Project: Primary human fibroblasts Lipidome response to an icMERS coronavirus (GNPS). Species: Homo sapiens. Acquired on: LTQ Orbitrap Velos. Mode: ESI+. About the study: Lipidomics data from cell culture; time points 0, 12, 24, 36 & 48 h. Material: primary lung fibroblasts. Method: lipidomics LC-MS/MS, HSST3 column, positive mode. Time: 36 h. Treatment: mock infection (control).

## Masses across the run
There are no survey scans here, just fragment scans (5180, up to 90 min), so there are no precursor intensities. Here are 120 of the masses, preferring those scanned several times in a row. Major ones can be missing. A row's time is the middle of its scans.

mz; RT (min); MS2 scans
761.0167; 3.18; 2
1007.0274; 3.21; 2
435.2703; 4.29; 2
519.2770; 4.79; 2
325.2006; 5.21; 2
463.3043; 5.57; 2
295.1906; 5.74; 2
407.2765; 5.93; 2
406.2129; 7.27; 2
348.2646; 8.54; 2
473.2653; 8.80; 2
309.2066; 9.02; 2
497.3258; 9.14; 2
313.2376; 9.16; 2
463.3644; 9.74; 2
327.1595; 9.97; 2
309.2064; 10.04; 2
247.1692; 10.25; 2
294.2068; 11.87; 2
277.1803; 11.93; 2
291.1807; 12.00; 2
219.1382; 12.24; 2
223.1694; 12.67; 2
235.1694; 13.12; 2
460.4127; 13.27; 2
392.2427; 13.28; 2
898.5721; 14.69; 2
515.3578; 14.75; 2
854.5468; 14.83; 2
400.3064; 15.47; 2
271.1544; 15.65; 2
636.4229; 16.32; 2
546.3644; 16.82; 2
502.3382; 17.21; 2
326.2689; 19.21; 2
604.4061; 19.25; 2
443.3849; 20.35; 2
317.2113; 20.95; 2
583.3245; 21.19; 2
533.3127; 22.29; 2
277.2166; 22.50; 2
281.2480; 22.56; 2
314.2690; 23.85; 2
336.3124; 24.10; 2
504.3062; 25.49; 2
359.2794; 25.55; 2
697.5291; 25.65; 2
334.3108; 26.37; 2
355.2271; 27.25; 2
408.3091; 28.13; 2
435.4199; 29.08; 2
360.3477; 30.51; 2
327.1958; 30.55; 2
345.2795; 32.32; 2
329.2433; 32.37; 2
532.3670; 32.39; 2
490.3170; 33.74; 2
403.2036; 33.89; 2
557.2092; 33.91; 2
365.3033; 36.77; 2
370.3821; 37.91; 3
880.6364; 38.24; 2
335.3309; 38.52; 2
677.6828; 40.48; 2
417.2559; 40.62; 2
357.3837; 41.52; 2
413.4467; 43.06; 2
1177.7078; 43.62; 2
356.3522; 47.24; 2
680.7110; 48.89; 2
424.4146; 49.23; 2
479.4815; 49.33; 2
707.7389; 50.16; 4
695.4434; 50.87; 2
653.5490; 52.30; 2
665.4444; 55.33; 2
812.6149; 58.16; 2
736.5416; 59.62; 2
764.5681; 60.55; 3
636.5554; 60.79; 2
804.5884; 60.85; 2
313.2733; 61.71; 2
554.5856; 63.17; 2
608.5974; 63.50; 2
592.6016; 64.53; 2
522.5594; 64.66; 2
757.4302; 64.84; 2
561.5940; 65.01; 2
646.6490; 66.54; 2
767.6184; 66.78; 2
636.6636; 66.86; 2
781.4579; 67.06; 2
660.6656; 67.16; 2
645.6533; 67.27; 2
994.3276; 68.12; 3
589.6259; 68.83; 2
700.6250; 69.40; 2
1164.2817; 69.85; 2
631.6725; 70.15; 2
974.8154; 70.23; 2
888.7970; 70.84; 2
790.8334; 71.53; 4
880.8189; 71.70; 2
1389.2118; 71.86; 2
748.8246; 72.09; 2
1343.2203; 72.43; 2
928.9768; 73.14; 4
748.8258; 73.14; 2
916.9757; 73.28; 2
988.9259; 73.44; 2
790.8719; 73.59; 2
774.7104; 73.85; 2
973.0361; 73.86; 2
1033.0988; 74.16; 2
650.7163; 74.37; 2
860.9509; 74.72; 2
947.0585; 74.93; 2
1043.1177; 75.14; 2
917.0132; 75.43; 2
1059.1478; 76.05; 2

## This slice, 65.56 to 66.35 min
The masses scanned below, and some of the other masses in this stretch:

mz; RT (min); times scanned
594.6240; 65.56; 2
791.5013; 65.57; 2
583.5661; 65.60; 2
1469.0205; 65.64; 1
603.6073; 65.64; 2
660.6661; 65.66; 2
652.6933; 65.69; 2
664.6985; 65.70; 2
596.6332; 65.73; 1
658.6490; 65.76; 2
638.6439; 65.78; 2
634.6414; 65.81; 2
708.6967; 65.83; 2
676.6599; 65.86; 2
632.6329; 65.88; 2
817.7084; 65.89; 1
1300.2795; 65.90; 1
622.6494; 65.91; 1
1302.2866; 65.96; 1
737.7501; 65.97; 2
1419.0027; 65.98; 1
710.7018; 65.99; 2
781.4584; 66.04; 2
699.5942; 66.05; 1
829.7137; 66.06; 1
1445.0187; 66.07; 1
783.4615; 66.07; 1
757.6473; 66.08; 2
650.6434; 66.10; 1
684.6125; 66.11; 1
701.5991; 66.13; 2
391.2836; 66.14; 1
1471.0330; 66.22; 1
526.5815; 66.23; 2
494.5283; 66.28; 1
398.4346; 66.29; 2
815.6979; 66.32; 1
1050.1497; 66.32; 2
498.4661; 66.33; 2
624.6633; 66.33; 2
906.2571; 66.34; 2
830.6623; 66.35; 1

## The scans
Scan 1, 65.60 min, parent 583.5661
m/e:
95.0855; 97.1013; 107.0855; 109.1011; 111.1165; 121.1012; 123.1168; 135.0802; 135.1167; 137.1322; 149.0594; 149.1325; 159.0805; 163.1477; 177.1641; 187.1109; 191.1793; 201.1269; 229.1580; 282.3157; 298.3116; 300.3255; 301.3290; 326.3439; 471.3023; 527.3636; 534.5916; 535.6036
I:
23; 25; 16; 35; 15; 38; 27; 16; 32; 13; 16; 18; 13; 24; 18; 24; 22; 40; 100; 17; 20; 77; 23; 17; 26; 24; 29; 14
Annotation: Small ions: 163.1477 C12H19+, 149.1325 C11H17+, 137.1322 C10H17+, 135.1167 C10H15+, 123.1168 C9H15+, 121.1012 C9H13+, 111.1165 C8H15+, 109.1011 C8H13+, 107.0855 C8H11+, 97.1013 C7H13+, 95.0855 C7H11+.

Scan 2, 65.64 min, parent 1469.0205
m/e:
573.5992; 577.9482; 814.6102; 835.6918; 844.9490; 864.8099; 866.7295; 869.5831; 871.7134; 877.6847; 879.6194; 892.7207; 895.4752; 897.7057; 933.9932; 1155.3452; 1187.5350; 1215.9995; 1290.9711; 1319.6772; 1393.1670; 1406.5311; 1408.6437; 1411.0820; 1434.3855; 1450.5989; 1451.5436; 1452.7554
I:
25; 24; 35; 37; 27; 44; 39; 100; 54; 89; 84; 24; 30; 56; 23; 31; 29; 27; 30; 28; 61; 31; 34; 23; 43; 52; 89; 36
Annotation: Tentative composition C81H148NO17P2+. Much of the strong signal is not assigned to this ion.

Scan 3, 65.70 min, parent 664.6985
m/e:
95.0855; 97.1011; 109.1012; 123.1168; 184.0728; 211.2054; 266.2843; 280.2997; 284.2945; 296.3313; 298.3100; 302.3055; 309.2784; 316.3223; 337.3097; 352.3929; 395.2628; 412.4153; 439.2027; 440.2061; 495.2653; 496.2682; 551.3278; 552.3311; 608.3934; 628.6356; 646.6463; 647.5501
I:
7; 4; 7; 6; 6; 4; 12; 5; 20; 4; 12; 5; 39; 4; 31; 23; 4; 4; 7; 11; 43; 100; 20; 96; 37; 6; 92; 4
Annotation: Likely inorganic or metal-containing ion. A better scan would help confirm this. (p = 0.78)

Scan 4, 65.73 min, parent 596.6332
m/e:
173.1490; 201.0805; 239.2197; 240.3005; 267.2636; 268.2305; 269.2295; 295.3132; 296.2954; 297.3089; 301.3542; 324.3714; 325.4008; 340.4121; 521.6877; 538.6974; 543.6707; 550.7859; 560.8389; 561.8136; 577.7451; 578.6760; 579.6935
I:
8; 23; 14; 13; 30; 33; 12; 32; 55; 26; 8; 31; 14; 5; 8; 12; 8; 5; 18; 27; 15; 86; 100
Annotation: Tentative composition C39H82NO2+.

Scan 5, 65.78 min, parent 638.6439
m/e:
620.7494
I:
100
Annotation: Ion formula C41H84NO3+; adduct and structure open. A better scan would help confirm this. Much of the strong signal is not assigned to this ion.

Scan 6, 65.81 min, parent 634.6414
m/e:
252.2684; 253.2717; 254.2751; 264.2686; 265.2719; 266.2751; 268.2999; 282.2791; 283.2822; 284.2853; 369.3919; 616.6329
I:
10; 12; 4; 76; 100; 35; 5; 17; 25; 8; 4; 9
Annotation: Tentative composition C42H82NO2+. The selected precursor is its M+2 isotope peak.

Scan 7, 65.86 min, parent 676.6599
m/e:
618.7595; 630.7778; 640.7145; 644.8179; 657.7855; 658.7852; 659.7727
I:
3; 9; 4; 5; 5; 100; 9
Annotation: Ion formula C44H86NO3+; adduct and structure open. A better scan would help confirm this.

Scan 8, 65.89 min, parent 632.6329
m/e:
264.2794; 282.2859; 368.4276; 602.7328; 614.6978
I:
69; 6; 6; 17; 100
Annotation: Tentative composition C42H82NO2+. A better scan would help confirm this. Much of the strong signal is not assigned to this ion.

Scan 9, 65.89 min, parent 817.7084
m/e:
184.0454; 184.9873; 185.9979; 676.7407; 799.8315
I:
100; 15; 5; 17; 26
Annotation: Tentative composition C47H96N2O6P+. The selected precursor is its M+2 isotope peak.

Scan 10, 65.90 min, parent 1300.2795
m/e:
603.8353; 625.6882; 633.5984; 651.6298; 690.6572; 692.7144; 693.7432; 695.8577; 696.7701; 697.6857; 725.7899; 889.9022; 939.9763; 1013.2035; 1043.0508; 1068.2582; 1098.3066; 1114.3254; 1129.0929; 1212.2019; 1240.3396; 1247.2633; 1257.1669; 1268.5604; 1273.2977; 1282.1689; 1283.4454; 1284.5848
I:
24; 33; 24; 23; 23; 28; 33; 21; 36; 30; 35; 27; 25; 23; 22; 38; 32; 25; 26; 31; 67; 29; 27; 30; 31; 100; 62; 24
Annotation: Tentative composition C84H167N2O6+. This ion alone may not settle the call. Much of the strong signal is not assigned to this ion.

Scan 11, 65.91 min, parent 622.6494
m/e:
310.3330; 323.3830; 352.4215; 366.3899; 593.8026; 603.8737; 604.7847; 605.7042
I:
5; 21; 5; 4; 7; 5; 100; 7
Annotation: Tentative composition C41H84NO2+. A better scan would help confirm this.

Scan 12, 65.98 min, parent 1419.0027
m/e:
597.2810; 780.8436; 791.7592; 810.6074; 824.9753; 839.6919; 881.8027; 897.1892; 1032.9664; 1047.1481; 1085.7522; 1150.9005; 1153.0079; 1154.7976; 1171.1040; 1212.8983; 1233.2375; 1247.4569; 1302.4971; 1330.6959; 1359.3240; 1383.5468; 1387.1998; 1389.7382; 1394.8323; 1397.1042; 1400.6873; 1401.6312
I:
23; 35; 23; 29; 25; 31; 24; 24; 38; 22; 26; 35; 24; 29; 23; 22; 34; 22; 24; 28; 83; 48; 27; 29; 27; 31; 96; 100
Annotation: Tentative composition C77H146NO17P2+. Much of the strong signal is not assigned to this ion.

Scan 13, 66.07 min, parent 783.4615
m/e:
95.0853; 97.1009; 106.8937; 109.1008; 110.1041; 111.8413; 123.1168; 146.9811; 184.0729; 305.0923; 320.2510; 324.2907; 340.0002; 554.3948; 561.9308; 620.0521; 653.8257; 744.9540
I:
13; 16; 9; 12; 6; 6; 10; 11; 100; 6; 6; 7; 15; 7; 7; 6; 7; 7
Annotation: Small ions: 123.1168 C9H15+, 109.1008 C8H13+, 97.1009 C7H13+, 95.0853 C7H11+.

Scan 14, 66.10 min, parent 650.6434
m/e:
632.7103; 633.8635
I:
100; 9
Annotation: Tentative composition C42H84NO3+.

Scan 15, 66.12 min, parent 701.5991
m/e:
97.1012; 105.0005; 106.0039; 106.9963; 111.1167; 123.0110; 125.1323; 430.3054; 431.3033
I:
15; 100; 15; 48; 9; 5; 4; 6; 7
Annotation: Small ions: 111.1167 C8H15+, 97.1012 C7H13+.

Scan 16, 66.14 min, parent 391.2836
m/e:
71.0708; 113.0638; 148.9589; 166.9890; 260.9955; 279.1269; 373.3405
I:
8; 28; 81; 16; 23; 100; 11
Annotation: Tentative composition C24H39O4+. A better scan would help confirm this. Much of the strong signal is not assigned to this ion.

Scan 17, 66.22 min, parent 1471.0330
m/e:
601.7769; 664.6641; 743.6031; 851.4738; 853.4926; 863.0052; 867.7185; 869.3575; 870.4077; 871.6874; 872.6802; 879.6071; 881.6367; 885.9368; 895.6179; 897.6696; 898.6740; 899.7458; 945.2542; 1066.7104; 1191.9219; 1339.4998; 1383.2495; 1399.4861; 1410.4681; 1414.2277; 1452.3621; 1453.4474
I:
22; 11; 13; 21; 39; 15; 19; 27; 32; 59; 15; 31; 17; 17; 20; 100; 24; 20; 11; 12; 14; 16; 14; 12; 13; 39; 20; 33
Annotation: Tentative composition C81H150NO17P2+. This ion alone may not settle the call. Much of the strong signal is not assigned to this ion.

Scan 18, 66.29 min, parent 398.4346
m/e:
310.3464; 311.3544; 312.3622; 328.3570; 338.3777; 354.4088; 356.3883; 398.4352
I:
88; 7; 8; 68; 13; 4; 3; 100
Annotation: Tentative composition C26H56NO+. A better scan would help confirm this. (p = 0.76).
Peaks: 310.3464 C21H44N+ (loss of C5H12O); 312.3622 C21H46N+ (loss of C5H10O); 328.3570 C21H46NO+ (loss of C5H10); 338.3777 C23H48N+ (loss of C3H8O); 354.4088 C24H52N+ (loss of C2H4O); 398.4352 C26H56NO+ (precursor)

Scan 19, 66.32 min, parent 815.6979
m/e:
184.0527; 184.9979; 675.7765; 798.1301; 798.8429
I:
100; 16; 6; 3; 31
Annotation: A weak lead: SM 42:1;O2, C47H95N2O6P, [M+H]+. (p = 0.63)

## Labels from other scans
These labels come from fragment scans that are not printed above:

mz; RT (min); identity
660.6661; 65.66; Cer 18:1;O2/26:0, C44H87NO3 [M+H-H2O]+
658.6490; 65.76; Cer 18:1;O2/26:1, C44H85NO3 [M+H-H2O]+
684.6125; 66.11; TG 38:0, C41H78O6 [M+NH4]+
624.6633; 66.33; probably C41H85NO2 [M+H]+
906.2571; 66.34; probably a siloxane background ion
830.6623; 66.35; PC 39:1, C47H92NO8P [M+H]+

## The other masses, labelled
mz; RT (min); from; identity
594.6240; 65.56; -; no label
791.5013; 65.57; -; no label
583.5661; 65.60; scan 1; no label
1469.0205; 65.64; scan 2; tentatively C81H148NO17P2+ (the spectrum may be mixed)
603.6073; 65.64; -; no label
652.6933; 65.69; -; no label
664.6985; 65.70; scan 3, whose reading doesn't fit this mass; no label
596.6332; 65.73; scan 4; tentatively C39H82NO2+
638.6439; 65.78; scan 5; probably C41H84NO3+ (the spectrum may be mixed)
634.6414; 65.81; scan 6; perhaps an isotope peak of C42H82NO2+
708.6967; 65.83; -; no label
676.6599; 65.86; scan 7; probably C44H86NO3+
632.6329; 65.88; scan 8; tentatively C42H82NO2+ (the spectrum may be mixed)
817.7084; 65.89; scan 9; perhaps an isotope peak of C47H96N2O6P+
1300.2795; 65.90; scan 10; tentatively C84H167N2O6+ (the spectrum may be mixed)
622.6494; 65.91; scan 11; tentatively C41H84NO2+
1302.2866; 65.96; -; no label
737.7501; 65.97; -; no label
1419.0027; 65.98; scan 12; tentatively C77H146NO17P2+ (the spectrum may be mixed)
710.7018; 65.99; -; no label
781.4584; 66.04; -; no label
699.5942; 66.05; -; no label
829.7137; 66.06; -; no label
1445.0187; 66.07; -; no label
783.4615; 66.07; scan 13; no label
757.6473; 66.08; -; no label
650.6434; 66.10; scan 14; tentatively C42H84NO3+
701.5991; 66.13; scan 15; no label
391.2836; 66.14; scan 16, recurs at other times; tentatively C24H39O4+ (the spectrum may be mixed) (perhaps background, or a peak's tail)
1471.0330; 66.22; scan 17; tentatively C81H150NO17P2+ (the spectrum may be mixed)
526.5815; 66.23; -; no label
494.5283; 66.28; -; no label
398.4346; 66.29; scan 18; tentatively C26H56NO+
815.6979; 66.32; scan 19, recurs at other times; tentatively SM 42:1;O2, C47H95N2O6P [M+H]+ (perhaps background, or a peak's tail)
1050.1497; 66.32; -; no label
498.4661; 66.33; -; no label